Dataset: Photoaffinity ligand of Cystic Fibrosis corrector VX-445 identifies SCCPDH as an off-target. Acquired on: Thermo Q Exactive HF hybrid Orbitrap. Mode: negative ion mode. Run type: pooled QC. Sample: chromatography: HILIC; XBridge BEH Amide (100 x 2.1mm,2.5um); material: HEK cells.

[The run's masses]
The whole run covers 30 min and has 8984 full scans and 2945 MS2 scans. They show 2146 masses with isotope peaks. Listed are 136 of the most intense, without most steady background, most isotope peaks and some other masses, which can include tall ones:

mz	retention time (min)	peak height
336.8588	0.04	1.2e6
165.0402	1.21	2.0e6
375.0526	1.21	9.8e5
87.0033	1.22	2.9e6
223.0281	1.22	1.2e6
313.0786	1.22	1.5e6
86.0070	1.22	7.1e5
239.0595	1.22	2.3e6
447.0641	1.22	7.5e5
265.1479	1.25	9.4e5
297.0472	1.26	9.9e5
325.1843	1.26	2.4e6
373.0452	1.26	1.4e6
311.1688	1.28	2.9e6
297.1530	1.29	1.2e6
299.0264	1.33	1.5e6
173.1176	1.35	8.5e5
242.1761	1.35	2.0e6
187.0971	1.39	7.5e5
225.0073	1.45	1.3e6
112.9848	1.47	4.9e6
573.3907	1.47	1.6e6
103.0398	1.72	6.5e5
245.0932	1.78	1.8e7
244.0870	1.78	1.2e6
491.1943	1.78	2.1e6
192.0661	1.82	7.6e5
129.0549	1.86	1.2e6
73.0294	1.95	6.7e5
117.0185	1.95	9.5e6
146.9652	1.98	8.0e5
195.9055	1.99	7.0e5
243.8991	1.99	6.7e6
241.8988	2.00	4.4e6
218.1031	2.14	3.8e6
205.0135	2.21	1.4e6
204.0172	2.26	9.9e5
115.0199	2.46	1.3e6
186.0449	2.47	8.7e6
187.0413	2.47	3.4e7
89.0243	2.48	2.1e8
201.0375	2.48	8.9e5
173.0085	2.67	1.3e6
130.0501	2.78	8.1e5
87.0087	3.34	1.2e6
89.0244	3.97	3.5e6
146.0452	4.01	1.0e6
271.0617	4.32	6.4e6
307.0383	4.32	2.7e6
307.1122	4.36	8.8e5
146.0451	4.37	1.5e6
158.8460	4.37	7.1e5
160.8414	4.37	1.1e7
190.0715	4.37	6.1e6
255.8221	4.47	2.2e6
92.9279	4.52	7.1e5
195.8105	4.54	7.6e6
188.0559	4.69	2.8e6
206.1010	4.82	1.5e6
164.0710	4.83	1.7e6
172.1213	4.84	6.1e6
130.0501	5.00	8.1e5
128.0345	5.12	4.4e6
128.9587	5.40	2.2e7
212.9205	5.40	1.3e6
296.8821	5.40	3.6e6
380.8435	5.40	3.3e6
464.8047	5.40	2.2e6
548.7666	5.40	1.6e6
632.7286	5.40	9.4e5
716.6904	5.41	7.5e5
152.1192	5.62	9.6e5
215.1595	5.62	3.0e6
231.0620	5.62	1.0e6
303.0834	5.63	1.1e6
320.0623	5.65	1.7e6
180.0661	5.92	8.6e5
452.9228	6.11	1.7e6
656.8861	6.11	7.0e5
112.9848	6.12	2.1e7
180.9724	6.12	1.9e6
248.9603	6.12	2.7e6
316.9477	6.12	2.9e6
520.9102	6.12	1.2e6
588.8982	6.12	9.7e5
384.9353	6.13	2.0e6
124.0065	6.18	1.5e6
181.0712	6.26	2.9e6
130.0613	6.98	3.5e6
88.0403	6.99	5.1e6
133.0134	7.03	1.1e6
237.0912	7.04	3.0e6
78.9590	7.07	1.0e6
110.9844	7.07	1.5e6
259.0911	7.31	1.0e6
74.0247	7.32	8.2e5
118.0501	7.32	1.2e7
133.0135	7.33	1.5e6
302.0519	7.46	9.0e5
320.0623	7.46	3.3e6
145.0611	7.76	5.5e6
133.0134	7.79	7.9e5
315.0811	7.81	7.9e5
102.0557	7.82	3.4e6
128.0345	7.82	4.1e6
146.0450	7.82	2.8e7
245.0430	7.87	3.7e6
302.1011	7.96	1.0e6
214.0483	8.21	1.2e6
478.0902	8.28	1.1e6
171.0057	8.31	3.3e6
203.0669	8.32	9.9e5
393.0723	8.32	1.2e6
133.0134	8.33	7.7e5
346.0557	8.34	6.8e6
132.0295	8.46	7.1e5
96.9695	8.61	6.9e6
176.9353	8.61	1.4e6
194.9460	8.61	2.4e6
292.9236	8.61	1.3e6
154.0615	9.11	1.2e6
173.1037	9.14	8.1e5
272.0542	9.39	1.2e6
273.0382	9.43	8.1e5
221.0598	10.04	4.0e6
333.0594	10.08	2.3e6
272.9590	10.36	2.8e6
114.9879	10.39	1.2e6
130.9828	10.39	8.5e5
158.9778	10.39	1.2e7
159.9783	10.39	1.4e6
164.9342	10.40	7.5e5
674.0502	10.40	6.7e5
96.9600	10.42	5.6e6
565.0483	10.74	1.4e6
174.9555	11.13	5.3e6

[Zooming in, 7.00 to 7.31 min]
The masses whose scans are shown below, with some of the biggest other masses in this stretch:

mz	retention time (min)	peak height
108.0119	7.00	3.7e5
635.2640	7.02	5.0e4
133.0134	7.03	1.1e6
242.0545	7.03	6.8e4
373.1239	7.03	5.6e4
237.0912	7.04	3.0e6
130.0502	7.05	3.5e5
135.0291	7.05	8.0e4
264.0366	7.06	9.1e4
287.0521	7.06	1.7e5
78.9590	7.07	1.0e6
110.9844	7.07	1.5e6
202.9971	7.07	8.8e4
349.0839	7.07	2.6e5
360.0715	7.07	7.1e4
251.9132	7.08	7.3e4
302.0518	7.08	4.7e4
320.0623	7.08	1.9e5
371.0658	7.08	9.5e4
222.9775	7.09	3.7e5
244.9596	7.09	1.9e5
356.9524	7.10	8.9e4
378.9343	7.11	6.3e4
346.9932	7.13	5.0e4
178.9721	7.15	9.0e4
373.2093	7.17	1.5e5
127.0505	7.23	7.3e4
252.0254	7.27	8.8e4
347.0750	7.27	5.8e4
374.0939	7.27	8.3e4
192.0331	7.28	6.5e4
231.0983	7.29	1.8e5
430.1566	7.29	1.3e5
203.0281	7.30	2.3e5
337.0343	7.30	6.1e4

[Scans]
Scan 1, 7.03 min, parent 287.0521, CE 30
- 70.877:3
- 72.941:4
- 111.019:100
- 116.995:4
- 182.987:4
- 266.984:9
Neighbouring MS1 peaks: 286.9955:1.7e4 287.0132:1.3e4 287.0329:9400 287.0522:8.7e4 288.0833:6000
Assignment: Ion C10H11N2O8-, likely [M-H]- of C10H12N2O8; structure open.
Possible structures for C10H12N2O8 [M-H]- (probability): Orotidine, O=C(O)c1cc(=O)[nH]c(=O)n1C1OC(CO)C(O)C1O, p=0.19 | something else, p=0.81
Peak assignments: 182.987 = C2H3N2O8- | 116.995 = C2HN2O4- | 111.019 = C4H3N2O2-

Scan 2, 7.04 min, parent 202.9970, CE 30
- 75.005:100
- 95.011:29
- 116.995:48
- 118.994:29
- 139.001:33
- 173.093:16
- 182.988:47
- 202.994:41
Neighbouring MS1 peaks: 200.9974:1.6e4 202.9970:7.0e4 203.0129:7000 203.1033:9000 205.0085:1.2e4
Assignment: Composition C5H3F4O4-; not identified further.
Peak assignments: 139.001 = C4H2F3O2- loss of CHFO2 | 118.994 = C4HF2O2- loss of CH2F2O2 | 116.995 = C5F3- | 95.011 = C3H2F3- | 75.005 = C3HF2-

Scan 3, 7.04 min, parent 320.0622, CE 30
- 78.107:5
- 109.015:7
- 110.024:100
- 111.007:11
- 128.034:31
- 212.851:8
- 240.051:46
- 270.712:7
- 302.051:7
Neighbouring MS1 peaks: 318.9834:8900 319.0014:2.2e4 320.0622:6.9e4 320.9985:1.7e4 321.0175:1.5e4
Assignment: Ion C11H14NO10-, likely [M-H]- of C11H15NO10; structure open.
Possible structures for C11H15NO10 [M-H]- (probability): O=C(O)CCC(NC(=O)CC(O)(CC(=O)O)C(=O)O)C(=O)O, p=0.47 | O=C(O)CCC(NC(=O)C(O)(CC(=O)O)CC(=O)O)C(=O)O, p=0.30 | something else, p=0.23
Peak assignments: 302.051 = C11H12NO9- loss of H2O | 240.051 = C10H10NO6- loss of CH4O4 | 128.034 = C5H6NO3- | 111.007 = C5H3O3- | 110.024 = C5H4NO2- | 109.015 = C2H5O5-

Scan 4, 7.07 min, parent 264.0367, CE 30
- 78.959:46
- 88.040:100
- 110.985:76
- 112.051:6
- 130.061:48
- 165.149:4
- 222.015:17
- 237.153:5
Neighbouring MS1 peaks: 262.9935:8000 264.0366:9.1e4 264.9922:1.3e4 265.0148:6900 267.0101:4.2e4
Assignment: Tentative formulas, best first: C7H11N3O6P-, score 0.10. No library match.

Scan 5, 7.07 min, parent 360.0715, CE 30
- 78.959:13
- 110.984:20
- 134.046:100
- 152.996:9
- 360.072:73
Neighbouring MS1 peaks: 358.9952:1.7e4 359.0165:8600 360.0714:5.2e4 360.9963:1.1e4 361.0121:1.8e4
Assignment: [M-H]- of C11H16N5O7P, probably COP(=O)(O)OCC1OC(n2cnc3c(N)ncnc32)C(O)C1O. Class: Purine nucleotides.
Possible structures for C11H16N5O7P [M-H]- (probability): COP(=O)(O)OCC1OC(n2cnc3c(N)ncnc32)C(O)C1O, p=0.72 | COP(=O)(O)OC1C(CO)OC(n2cnc3c(N)ncnc32)C1O, p=0.03 | something else, p=0.25
Peak assignments: 360.072 = precursor | 110.984 = CH4O4P- | 78.959 = O3P- metaphosphate

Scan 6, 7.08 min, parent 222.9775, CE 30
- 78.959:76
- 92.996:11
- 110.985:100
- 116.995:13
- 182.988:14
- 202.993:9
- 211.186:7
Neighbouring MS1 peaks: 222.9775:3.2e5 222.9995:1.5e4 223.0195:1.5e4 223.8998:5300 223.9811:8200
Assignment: Likely inorganic or metal-containing ion.

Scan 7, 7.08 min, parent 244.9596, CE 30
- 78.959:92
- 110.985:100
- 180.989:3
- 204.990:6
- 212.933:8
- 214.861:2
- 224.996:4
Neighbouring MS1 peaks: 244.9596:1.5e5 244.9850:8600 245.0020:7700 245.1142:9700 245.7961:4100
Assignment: Likely inorganic or metal-containing ion.

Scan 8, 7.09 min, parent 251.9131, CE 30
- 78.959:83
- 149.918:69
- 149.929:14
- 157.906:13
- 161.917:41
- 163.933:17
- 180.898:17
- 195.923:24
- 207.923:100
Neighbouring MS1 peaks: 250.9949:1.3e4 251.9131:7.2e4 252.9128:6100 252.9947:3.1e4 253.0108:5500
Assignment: Likely inorganic or metal-containing ion.

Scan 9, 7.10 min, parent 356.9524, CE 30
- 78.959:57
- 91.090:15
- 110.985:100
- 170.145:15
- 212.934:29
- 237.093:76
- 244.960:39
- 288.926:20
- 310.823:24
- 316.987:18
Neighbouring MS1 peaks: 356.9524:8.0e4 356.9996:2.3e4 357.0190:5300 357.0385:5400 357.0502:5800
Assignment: Likely inorganic or metal-containing ion.

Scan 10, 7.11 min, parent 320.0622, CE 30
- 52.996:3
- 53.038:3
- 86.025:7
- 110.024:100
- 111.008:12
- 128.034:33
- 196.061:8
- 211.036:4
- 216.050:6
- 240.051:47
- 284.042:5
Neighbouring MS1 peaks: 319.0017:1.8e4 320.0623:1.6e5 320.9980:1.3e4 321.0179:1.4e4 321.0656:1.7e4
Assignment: Ion C11H14NO10-, likely [M-H]- of C11H15NO10; structure open. Class: Carboxylic acids and derivatives.
Possible structures for C11H15NO10 [M-H]- (probability): O=C(O)CCC(NC(=O)CC(O)(CC(=O)O)C(=O)O)C(=O)O, p=0.47 | O=C(O)CCC(NC(=O)C(O)(CC(=O)O)CC(=O)O)C(=O)O, p=0.30 | something else, p=0.23
Peak assignments: 284.042 = C11H10NO8- loss of 2 H2O | 240.051 = C10H10NO6- loss of CH4O4 | 216.050 = C8H10NO6- | 196.061 = C9H10NO4- | 128.034 = C5H6NO3- | 111.008 = C5H3O3- | 110.024 = C5H4NO2- | 86.025 = C3H4NO2-

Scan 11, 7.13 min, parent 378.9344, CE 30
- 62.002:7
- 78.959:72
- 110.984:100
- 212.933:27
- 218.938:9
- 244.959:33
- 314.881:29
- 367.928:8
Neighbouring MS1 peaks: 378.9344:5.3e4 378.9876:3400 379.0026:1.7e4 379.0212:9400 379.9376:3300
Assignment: Likely inorganic or metal-containing ion.

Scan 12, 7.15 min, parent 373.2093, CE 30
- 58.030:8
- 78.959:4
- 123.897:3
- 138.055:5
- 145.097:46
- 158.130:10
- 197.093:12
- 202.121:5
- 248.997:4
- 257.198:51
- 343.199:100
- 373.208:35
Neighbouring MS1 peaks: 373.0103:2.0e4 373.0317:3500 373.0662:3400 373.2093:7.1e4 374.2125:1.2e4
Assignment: Ion C16H29N4O6-, likely [M-H]- of C16H30N4O6; structure open.
Possible structures for C16H30N4O6 [M-H]- (probability): CC(=O)NC(C(=O)NC(CO)C(=O)NC(CCCCN)C(=O)O)C(C)C (in silico), p=0.17 | something else, p=0.83
Peak assignments: 373.208 = precursor | 343.199 = C15H27N4O5- loss of CH2O | 257.198 = C12H25N4O2- | 197.093 = C9H13N2O3- | 158.130 = C7H16N3O- | 145.097 = C6H13N2O2- | 138.055 = C7H8NO2- | 58.030 = C2H4NO-

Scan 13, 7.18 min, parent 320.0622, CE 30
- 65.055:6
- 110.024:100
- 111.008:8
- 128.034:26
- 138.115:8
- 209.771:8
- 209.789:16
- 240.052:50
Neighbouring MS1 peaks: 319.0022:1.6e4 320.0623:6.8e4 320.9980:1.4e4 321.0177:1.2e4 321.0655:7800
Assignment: Ion C11H14NO10-, likely [M-H]- of C11H15NO10; structure open.
Possible structures for C11H15NO10 [M-H]- (probability): O=C(O)CCC(NC(=O)CC(O)(CC(=O)O)C(=O)O)C(=O)O, p=0.47 | O=C(O)CCC(NC(=O)C(O)(CC(=O)O)CC(=O)O)C(=O)O, p=0.30 | something else, p=0.23
Peak assignments: 240.052 = C10H10NO6- loss of CH4O4 | 128.034 = C5H6NO3- | 111.008 = C5H3O3- | 110.024 = C5H4NO2-

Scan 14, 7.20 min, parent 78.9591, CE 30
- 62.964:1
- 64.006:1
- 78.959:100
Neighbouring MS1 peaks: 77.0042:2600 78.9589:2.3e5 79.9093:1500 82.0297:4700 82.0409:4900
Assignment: Ion formula probably CClO2-. This scan alone may not settle the call.

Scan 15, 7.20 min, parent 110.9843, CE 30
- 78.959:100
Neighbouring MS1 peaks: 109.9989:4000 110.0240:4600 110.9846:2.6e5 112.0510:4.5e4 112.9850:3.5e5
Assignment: Ion CH4O4P-, likely [M-H]- of CH5O4P; structure open. This scan alone may not settle the call.
Possible structures for CH5O4P [M-H]- (probability): Methyl dihydrogen phosphate, COP(=O)(O)O, p=0.42 | (Hydroxymethyl)phosphonic acid, O=P(O)(O)CO, p=0.15 | something else, p=0.43
Peak assignments: 78.959 = O3P- loss of CH4O

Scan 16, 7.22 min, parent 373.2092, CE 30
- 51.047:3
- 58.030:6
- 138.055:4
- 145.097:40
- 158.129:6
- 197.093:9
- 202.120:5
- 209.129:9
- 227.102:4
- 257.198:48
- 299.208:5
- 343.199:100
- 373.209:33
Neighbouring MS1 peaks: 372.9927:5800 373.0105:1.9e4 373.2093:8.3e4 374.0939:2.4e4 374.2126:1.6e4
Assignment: Ion C16H29N4O6-, likely [M-H]- of C16H30N4O6; structure open. Class: Polypeptides.
Possible structures for C16H30N4O6 [M-H]- (probability): CC(=O)NC(C(=O)NC(CO)C(=O)NC(CCCCN)C(=O)O)C(C)C (in silico), p=0.17 | something else, p=0.83
Peak assignments: 373.209 = precursor | 343.199 = C15H27N4O5- loss of CH2O | 299.208 = C14H27N4O3- loss of C2H2O3 | 257.198 = C12H25N4O2- | 209.129 = C11H17N2O2- | 202.120 = C8H16N3O3- | 197.093 = C9H13N2O3- | 158.129 = C7H16N3O- | 145.097 = C6H13N2O2- | 58.030 = C2H4NO-

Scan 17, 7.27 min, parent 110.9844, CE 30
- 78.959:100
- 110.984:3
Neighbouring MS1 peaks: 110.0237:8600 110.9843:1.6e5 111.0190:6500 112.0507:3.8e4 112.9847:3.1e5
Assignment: Ion CH4O4P-, likely [M-H]- of CH5O4P; structure open. This scan alone may not settle the call.
Possible structures for CH5O4P [M-H]- (probability): Methyl dihydrogen phosphate, COP(=O)(O)O, p=0.42 | (Hydroxymethyl)phosphonic acid, O=P(O)(O)CO, p=0.13 | something else, p=0.45
Peak assignments: 110.984 = precursor | 78.959 = O3P- loss of CH4O

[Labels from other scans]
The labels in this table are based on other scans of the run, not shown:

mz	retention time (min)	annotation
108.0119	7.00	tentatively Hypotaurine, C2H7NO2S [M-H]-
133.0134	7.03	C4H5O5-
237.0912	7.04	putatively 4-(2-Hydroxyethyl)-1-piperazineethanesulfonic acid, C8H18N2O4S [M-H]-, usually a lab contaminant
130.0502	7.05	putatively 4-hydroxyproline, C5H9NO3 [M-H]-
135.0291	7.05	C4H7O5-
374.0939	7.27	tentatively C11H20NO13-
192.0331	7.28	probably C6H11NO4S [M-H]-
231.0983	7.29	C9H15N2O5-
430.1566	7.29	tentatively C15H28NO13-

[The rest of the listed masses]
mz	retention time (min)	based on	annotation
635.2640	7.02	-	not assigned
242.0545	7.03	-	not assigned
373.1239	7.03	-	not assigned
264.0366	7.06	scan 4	not assigned
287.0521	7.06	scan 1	probably C10H12N2O8 [M-H]-
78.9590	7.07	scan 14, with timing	CClO2-, probably an in-source fragment of the molecule that gives 110.9844 (CH5O4P)
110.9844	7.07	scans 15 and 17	probably CH5O4P [M-H]-
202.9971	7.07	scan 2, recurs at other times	C5H3F4O4- (perhaps background, or a peak's tail)
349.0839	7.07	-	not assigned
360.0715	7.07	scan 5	likely COP(=O)(O)OCC1OC(n2cnc3c(N)ncnc32)C(O)C1O, C11H16N5O7P [M-H]-
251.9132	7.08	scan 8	probably an inorganic or metal-containing ion
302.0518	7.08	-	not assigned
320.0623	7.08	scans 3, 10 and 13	probably C11H15NO10 [M-H]-
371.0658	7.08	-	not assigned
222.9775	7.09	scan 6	probably an inorganic or metal-containing ion
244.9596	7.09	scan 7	probably an inorganic or metal-containing ion
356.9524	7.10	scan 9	probably an inorganic or metal-containing ion
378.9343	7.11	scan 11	probably an inorganic or metal-containing ion
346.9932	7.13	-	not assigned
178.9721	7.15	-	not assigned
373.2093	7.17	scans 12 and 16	probably C16H30N4O6 [M-H]-
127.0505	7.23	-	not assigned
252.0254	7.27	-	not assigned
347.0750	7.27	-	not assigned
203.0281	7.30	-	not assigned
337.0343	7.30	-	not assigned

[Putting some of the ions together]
- At 7.07 min, 2 masses probably come from one molecule, CH5O4P: 110.9844 [M-H]- and 78.9590 fragment.